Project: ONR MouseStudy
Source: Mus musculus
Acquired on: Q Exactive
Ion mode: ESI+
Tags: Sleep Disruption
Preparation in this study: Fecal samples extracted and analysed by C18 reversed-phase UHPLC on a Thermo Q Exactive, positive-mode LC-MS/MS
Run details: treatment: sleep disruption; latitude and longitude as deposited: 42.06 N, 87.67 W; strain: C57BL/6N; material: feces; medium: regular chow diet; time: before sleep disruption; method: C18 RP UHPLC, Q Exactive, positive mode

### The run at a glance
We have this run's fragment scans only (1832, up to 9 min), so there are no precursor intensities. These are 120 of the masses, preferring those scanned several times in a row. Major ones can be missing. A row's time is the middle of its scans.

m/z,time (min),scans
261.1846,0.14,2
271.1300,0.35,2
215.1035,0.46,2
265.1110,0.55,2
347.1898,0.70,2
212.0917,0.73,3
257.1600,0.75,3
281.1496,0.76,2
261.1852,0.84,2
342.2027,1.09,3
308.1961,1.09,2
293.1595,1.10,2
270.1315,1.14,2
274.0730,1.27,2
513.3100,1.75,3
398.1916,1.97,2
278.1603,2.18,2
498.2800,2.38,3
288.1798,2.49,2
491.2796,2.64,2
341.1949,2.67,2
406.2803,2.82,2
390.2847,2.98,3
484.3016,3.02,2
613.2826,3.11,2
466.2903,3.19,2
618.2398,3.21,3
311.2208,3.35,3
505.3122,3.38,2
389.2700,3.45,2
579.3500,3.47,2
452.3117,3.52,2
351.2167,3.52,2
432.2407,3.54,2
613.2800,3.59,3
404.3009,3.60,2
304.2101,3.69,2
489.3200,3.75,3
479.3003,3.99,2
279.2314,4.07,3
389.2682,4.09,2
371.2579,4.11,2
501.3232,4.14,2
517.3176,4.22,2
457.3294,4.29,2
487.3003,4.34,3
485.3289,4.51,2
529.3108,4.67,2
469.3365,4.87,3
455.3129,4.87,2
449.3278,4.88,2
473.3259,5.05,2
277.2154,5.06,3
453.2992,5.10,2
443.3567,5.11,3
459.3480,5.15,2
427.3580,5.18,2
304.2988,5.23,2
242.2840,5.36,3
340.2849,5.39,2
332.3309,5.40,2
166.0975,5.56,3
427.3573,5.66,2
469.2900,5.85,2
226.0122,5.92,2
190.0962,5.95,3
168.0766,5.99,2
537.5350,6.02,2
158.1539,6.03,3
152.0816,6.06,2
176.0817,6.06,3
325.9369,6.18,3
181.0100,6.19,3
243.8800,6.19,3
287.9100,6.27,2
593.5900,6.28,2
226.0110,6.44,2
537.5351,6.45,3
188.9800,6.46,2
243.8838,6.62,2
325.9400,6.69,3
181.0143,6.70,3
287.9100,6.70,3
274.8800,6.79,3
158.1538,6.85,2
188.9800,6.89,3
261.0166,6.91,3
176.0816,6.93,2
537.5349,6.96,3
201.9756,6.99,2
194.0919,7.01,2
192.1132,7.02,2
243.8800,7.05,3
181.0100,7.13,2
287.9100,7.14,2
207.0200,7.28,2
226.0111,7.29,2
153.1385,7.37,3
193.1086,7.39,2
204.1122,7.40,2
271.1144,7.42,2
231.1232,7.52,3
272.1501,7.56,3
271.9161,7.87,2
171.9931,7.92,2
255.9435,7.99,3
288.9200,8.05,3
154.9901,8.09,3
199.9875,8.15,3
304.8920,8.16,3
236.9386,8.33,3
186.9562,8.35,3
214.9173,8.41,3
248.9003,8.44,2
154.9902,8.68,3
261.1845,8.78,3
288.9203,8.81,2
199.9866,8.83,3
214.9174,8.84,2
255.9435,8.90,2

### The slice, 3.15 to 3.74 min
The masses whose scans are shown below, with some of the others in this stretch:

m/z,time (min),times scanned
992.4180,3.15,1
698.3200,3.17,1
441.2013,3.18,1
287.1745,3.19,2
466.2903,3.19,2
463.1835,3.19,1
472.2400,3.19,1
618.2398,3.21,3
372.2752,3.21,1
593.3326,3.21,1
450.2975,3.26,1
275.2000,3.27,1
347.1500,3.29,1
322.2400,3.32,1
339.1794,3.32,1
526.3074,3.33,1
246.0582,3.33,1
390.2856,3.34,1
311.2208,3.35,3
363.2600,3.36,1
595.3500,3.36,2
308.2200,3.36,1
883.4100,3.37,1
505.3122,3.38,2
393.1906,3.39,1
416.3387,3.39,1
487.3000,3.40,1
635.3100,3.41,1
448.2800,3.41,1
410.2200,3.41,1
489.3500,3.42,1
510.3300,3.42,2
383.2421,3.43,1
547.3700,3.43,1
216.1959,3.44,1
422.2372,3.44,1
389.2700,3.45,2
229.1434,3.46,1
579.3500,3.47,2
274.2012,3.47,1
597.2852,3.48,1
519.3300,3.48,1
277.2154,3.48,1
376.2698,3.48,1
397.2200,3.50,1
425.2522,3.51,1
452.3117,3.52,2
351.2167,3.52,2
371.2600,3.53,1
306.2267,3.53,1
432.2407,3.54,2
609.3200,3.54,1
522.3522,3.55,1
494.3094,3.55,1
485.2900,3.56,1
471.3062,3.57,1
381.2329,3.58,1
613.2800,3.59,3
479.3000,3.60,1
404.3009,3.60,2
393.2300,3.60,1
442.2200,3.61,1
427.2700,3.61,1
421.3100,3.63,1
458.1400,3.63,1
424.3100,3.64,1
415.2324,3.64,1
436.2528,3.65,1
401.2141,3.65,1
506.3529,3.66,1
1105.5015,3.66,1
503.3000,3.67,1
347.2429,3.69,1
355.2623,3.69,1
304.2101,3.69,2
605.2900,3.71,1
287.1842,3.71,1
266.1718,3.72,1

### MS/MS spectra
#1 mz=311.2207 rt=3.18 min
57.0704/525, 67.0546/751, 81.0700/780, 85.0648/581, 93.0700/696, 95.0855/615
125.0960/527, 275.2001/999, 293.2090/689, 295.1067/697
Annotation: Assigned product ions: 275.2001 C18H27O2+, 95.0855 C7H11+, 93.0700 C7H9+, 85.0648 C5H9O+, 81.0700 C6H9+, 67.0546 C5H7+. Formula only (level 4): ion C18H31O4+; adduct uncertain.

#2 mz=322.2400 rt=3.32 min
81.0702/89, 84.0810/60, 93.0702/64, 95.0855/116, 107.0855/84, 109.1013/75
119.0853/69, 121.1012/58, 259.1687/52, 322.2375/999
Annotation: Ion formula probably C19H32NO3+.

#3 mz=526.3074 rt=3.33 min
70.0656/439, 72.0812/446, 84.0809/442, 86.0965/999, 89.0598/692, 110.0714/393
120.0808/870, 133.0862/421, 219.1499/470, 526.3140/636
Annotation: Low-mass fragments fit 120.0808 C8H10N+, 89.0598 C4H9O2+, 86.0965 C5H12N+, 84.0809 C5H10N+, 72.0812 C4H10N+. Possible markers: 120.0808 (phenylalanine immonium), 89.0598 (polyethylene glycol unit), 86.0965 (leucine or isoleucine immonium). Formula: undetermined. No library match.

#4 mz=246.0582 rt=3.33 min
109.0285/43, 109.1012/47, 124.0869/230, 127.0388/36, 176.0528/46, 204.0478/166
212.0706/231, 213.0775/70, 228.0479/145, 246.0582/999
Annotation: Assigned product ions: 228.0479 C13H10NOS+, 212.0706 C13H10NO2+, 204.0478 C11H10NOS+, 176.0528 C10H10NS+. Ion C13H12NO2S+, likely [M+H]+ of C13H11NO2S; structure open.

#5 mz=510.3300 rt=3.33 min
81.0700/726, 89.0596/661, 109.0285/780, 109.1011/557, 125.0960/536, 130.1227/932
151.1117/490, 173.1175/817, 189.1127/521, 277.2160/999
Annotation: Assigned ions: 277.2160 C18H29O2+, 173.1175 C9H17O3+, 109.1011 C8H13+, 109.0285 C6H5O2+, 89.0596 C4H9O2+, 81.0700 C6H9+. The ion is C24H48NO10+.

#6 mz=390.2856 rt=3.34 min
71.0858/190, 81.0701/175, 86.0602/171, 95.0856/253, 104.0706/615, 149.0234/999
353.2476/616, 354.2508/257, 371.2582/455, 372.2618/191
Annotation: Ion formula probably C20H40NO6+. This ion alone may not settle the call.

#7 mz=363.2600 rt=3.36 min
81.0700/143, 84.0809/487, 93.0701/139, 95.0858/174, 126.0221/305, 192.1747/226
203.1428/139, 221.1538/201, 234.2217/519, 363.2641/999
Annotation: Low-mass fragments fit 95.0858 C7H11+, 93.0701 C7H9+, 84.0809 C5H10N+, 81.0700 C6H9+. Possible markers: 84.0809 (lysine or pipecolate immonium). Formula: undetermined. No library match.

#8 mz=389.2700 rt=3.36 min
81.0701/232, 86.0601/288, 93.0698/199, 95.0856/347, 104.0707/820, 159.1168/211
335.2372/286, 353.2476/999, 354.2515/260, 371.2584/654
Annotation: Neutral losses: H2O to 371.2584, 2 H2O to 353.2476, 3 H2O to 335.2372. Peaks explained: 371.2584 C24H35O3+, 353.2476 C24H33O2+. Ion formula probably C24H37O4+. Class: Steroids and steroid derivatives.

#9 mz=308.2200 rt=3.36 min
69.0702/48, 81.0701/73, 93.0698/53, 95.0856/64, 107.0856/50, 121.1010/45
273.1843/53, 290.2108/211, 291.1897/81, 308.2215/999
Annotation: Fragments: 290.2108 C18H28NO2+, 81.0701 C6H9+. The ion is C18H30NO3+.

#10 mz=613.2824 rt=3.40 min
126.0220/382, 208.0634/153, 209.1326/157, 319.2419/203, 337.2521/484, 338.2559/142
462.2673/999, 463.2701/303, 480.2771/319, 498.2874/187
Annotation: Tentatively 3-Sulfocholyltaurine, CC(CCC(=O)NCCS(=O)(=O)O)C1CCC2C3C(O)CC4CC(OS(=O)(=O)O)CCC4(C)C3CC(O)C12C or a related isomer (C26H45NO10S2, [M+NH4]+). Class: Steroids and steroid derivatives.
Candidates for C26H45NO10S2 [M+NH4]+, with the chance of each:
  3-Sulfocholyltaurine, CC(CCC(=O)NCCS(=O)(=O)O)C1CCC2C3C(O)CC4CC(OS(=O)(=O)O)CCC4(C)C3CC(O)C12C, p=0.28
  CC(CCC(=O)NCCS(=O)(=O)O)C1CCC2C3C(OS(=O)(=O)O)CC4CC(O)CCC4(C)C3CC(O)C12C, p=0.14
  CC(CCC(=O)NCCS(=O)(=O)O)C1CCC2C3C(O)CC4CC(O)CCC4(C)C3CC(OS(=O)(=O)O)C12C (in silico), p=0.03
  none of these, p=0.55

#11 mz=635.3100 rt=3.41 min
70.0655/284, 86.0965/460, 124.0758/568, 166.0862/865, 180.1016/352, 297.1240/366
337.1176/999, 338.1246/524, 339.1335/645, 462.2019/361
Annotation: Assigned ions: 339.1335 C19H19N2O4+, 337.1176 C19H17N2O4+, 166.0862 C9H12NO2+. Ion C34H43N4O8+, likely [M+H]+ of C34H42N4O8; structure open. Class: Tetrapyrroles and derivatives.
Candidates for C34H42N4O8 [M+H]+, with the chance of each:
  CCC1=C(C)C(Cc2[nH]c(C3c4[nH]c(CC5NC(=O)C(C)=C5CCO)c(C)c4C(=O)C3C(=O)OC)c(CCC(=O)O)c2C)NC1=O (in silico), p=0.12
  none of these, p=0.88

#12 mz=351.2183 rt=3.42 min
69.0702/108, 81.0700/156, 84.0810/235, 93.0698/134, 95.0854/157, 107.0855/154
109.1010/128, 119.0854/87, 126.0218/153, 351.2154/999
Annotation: Low-mass fragments fit 107.0855 C8H11+, 95.0854 C7H11+, 93.0698 C7H9+, 84.0810 C5H10N+, 81.0700 C6H9+. Possible markers: 84.0810 (lysine or pipecolate immonium). Formula candidates: C21H27N4O+, score 0.77. Top candidate: [M+H]+ of C21H26N4O. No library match.

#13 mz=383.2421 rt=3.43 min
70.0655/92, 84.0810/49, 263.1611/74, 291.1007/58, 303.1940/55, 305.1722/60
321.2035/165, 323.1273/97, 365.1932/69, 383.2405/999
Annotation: Low-mass fragments fit 84.0810 C5H10N+, 70.0655 C4H8N+. Possible markers: 84.0810 (lysine or pipecolate immonium), 70.0655 (proline immonium). Formula: undetermined. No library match.

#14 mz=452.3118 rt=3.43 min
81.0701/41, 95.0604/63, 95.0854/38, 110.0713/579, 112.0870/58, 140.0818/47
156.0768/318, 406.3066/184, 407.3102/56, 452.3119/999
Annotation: Neutral losses: CH2O2 to 406.3066. Peaks explained: 406.3066 C23H40N3O3+, 156.0768 C6H10N3O2+, 110.0713 C5H8N3+, 95.0604 C5H7N2+. Ion C24H42N3O5+, likely [M+H]+ of C24H41N3O5; structure open. Class: Carboxylic acids and derivatives.
Candidates for C24H41N3O5 [M+H]+, with the chance of each:
  O=C(O)CCCCCCCCCCCCCCCCC(=O)NC(Cc1cnc[nH]1)C(=O)O (in silico), p=0.09
  O=C(CCCCCCCC1OC1CCCCCCCCO)NC(Cc1cnc[nH]1)C(=O)O (in silico), p=0.05
  none of these, p=0.86

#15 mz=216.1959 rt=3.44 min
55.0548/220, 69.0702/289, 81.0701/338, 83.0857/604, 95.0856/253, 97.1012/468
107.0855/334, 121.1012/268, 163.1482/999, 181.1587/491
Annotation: Peaks explained: 181.1587 C12H21O+, 163.1482 C12H19+, 83.0857 C6H11+. The ion is C12H26NO2+. Class: Fatty Acyls.

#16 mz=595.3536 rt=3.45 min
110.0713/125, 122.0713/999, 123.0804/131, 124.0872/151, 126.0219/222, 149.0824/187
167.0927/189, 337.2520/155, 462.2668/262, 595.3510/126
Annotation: Peaks explained: 167.0927 C7H11N4O+, 122.0713 C6H8N3+. C28H45F2N8O4+ fits the precursor's mass; [M+H]+ of C28H44F2N8O4. Structure not assigned.

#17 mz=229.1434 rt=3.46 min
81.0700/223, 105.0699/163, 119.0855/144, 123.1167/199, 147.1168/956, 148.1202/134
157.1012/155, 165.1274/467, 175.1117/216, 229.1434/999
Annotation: Assigned ions: 165.1274 C11H17O+, 147.1168 C11H15+. The ion is C12H21O4+.

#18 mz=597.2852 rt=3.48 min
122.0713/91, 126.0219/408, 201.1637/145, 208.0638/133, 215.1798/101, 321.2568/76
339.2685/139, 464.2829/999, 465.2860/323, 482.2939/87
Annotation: Assigned ions: 464.2829 C22H42NO9+, 126.0219 C2H8NO3S+. Taurochenodeoxycholic acid 3-sulfate, CC(CCC(=O)NCCS(=O)(=O)O)C1CCC2C3C(O)CC4CC(OS(=O)(=O)O)CCC4(C)C3CCC12C or a close isomer (C26H45NO9S2, [M+NH4]+). Class: Steroids and steroid derivatives.
Candidates for C26H45NO9S2 [M+NH4]+, with the chance of each:
  Taurochenodeoxycholic acid 3-sulfate, CC(CCC(=O)NCCS(=O)(=O)O)C1CCC2C3C(O)CC4CC(OS(=O)(=O)O)CCC4(C)C3CCC12C, p=0.38
  Taurochenodeoxycholic acid 7-sulfate, CC(CCC(=O)NCCS(=O)(=O)O)C1CCC2C3C(OS(=O)(=O)O)CC4CC(O)CCC4(C)C3CCC12C, p=0.12
  taurodeoxycholic acid 3-sulfate, CC(CCC(=O)NCCS(=O)(=O)O)C1CCC2C3CCC4CC(OS(=O)(=O)O)CCC4(C)C3CC(O)C12C, p=0.09
  none of these, p=0.41

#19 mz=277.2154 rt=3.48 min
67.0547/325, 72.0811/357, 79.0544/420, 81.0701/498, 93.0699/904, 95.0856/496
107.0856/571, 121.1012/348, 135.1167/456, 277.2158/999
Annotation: Fragment formulas: 107.0856 C8H11+, 93.0699 C7H9+. The ion is best explained as C18H29O2+.

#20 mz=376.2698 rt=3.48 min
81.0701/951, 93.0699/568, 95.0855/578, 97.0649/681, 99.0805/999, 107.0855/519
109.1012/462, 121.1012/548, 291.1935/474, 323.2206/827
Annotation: Fragments: 323.2206 C19H31O4+, 99.0805 C6H11O+, 97.0649 C6H9O+, 95.0855 C7H11+, 93.0699 C7H9+, 81.0701 C6H9+. The ion is C19H38NO6+.

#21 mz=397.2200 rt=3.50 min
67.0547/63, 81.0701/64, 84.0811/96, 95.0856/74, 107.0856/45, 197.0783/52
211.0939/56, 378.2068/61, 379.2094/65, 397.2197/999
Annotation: Neutral losses: H2O to 379.2094. Low-mass fragments fit 107.0856 C8H11+, 95.0856 C7H11+, 84.0811 C5H10N+, 81.0701 C6H9+, 67.0547 C5H7+. Possible markers: 84.0811 (lysine or pipecolate immonium). Formula: undetermined. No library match.

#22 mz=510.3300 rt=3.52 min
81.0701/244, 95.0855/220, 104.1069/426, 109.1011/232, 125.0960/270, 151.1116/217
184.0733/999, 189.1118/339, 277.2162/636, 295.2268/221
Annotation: Low-mass fragments fit 109.1011 C8H13+, 104.1069 C5H14NO+, 95.0855 C7H11+, 81.0701 C6H9+. Possible markers: 104.1069 (choline). Formula: undetermined. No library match.

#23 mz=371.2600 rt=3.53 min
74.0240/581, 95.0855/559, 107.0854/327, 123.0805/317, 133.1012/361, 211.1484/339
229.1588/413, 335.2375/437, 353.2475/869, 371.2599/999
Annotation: Assigned ions: 353.2475 C24H33O2+, 95.0855 C7H11+. The ion is C24H35O3+. Class: Steroids and steroid derivatives.

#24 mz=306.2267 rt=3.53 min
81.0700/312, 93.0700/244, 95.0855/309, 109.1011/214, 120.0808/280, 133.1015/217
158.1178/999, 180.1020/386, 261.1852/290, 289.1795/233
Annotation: Low-mass fragments fit 133.1015 C10H13+, 120.0808 C8H10N+, 95.0855 C7H11+, 93.0700 C7H9+, 81.0700 C6H9+. Possible markers: 120.0808 (phenylalanine immonium). Formula candidates: C15H32NO5+, score 0.36. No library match.

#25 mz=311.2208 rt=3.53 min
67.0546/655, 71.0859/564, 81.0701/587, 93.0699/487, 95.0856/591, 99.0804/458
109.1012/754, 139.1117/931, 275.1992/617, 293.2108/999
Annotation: Formula only (level 4): ion C18H31O4+; adduct uncertain.

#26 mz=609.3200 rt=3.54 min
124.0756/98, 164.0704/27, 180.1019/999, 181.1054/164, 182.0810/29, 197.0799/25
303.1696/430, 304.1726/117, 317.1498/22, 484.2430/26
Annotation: Ion formula probably C33H43N4O7+. The selected precursor is its M+2 isotope peak.

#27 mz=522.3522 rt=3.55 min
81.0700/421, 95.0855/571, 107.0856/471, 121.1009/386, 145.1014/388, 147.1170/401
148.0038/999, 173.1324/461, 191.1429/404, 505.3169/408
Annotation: Low-mass fragments fit 173.1324 C13H17+, 147.1170 C11H15+, 107.0856 C8H11+, 95.0855 C7H11+, 81.0700 C6H9+. Formula candidates: C26H53NO7P+, score 0.10. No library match. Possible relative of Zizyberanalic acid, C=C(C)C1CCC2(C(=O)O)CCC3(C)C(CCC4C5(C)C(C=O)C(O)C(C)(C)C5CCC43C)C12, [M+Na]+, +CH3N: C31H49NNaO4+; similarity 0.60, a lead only.

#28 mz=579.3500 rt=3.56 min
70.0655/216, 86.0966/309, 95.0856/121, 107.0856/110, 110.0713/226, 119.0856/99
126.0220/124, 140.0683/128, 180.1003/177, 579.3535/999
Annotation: Low-mass fragments fit 119.0856 C9H11+, 107.0856 C8H11+, 95.0856 C7H11+, 86.0966 C5H12N+, 70.0655 C4H8N+. Possible markers: 86.0966 (leucine or isoleucine immonium), 70.0655 (proline immonium). Formula: undetermined. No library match.

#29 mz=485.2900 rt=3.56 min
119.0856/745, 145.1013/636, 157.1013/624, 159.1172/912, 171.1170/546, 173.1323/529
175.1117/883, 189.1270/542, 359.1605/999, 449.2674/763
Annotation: Neutral losses: 2 H2O to 449.2674. Fragments: 449.2674 C29H37O4+, 175.1117 C12H15O+, 159.1172 C12H15+, 119.0856 C9H11+. The ion is C29H41O6+.

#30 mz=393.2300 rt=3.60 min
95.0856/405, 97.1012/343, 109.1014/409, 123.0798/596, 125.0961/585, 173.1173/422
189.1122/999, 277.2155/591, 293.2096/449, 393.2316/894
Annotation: Low-mass fragments fit 109.1014 C8H13+, 97.1012 C7H13+, 95.0856 C7H11+. Formula: undetermined. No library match.

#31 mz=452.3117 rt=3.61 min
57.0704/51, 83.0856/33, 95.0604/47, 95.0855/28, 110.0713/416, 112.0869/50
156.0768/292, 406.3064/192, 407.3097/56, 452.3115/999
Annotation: Peaks explained: 156.0768 C6H10N3O2+, 110.0713 C5H8N3+, 57.0704 C4H9+. Level 3: related to the [M+H-H2O]+ ion of His-CA, CC(CCC(=O)NC(Cc1c[nH]cn1)C(=O)O)C1CCC2C3C(O)CC4CC(O)CCC4(C)C3CC(O)C12C, with -C6H4 (-76.0313 Da). Ion formula C24H42N3O5+. The link is tentative.

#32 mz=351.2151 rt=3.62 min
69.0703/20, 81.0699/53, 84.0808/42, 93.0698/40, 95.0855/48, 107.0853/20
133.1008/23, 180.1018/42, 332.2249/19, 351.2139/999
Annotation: Low-mass fragments fit 133.1008 C10H13+, 95.0855 C7H11+, 93.0698 C7H9+, 84.0808 C5H10N+, 81.0699 C6H9+. Possible markers: 84.0808 (lysine or pipecolate immonium). Formula: undetermined. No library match.

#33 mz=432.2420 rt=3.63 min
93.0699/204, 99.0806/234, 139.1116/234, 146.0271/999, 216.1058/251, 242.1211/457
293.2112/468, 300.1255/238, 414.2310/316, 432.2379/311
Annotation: Neutral losses: H2O to 414.2310. Ion formula probably C21H38NO6S+. This scan alone may not settle the call.

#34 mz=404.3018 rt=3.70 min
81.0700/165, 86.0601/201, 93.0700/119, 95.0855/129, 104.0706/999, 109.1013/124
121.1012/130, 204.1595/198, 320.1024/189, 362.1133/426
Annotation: Ion formula probably C21H42NO6+. This scan alone may not settle the call.

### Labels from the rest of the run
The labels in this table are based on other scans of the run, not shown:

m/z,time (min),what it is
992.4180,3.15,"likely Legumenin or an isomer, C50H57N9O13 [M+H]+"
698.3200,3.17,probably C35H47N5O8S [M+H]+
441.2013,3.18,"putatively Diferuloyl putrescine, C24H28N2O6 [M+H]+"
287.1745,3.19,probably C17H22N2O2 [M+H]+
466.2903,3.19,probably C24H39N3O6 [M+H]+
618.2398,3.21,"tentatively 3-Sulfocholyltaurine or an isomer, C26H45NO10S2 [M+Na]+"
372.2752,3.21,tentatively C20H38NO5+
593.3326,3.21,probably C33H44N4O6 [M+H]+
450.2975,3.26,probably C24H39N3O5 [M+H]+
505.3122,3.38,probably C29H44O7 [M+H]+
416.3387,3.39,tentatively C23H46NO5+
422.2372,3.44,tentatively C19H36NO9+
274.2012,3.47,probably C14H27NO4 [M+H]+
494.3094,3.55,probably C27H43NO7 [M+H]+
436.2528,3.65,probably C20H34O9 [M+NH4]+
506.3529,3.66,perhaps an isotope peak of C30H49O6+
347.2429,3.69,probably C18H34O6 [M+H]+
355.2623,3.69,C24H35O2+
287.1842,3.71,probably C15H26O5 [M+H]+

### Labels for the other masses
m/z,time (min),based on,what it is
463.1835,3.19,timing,probably [M+Na]+ of the molecule that gives 441.2013 (putatively Diferuloyl putrescine)
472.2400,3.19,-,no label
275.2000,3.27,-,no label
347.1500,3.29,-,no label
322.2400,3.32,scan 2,tentatively C19H32NO3+
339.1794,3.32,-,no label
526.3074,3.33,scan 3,no label
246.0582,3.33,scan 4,probably C13H11NO2S [M+H]+
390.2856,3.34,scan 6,tentatively C20H40NO6+
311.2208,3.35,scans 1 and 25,C18H31O4+
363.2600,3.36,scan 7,no label
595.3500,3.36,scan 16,probably C28H44F2N8O4 [M+H]+
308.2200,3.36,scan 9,C18H30NO3+
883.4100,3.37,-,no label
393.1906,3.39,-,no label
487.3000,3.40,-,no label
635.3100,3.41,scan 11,probably C34H42N4O8 [M+H]+
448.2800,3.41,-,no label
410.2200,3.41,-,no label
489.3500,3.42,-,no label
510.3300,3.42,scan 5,C24H48NO10+
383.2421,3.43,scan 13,no label
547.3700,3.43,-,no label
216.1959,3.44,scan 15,C12H26NO2+
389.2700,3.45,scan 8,tentatively C24H37O4+
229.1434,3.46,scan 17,C12H21O4+
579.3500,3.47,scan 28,no label
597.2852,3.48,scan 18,"Taurochenodeoxycholic acid 3-sulfate or an isomer, C26H45NO9S2 [M+NH4]+"
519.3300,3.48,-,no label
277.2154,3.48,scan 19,C18H29O2+
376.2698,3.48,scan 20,C19H38NO6+
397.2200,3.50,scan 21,no label
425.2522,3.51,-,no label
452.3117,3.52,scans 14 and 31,probably C24H41N3O5 [M+H]+
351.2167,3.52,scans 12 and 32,no label
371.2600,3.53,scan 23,C24H35O3+
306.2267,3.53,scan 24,no label
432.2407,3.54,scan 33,tentatively C21H38NO6S+
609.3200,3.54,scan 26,perhaps an isotope peak of C33H43N4O7+
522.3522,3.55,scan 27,no label
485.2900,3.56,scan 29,C29H41O6+
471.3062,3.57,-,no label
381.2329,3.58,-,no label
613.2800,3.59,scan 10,"tentatively 3-Sulfocholyltaurine or an isomer, C26H45NO10S2 [M+NH4]+"
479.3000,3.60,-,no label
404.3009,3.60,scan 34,tentatively C21H42NO6+
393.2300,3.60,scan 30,no label
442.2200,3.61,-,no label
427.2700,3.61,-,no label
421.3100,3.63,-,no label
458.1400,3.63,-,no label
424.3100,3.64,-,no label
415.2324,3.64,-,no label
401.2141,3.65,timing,probably [M+H-H2O]+ of the molecule that gives 436.2528 (C20H34O9)
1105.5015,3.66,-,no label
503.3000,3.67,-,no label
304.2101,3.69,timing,probably [M+NH4]+ of the molecule that gives 287.1842 (C15H26O5)
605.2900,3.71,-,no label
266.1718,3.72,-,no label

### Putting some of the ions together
- At 3.18 min, 2 masses probably come from one molecule, putatively Diferuloyl putrescine (C24H28N2O6): 441.2013 [M+H]+ and 463.1835 [M+Na]+.
- At 3.65 min, 2 masses probably come from one molecule, C20H34O9: 436.2528 [M+NH4]+ and 401.2141 [M+H-H2O]+.
- At 3.71 min, 2 masses probably come from one molecule, C15H26O5: 287.1842 [M+H]+ and 304.2101 [M+NH4]+.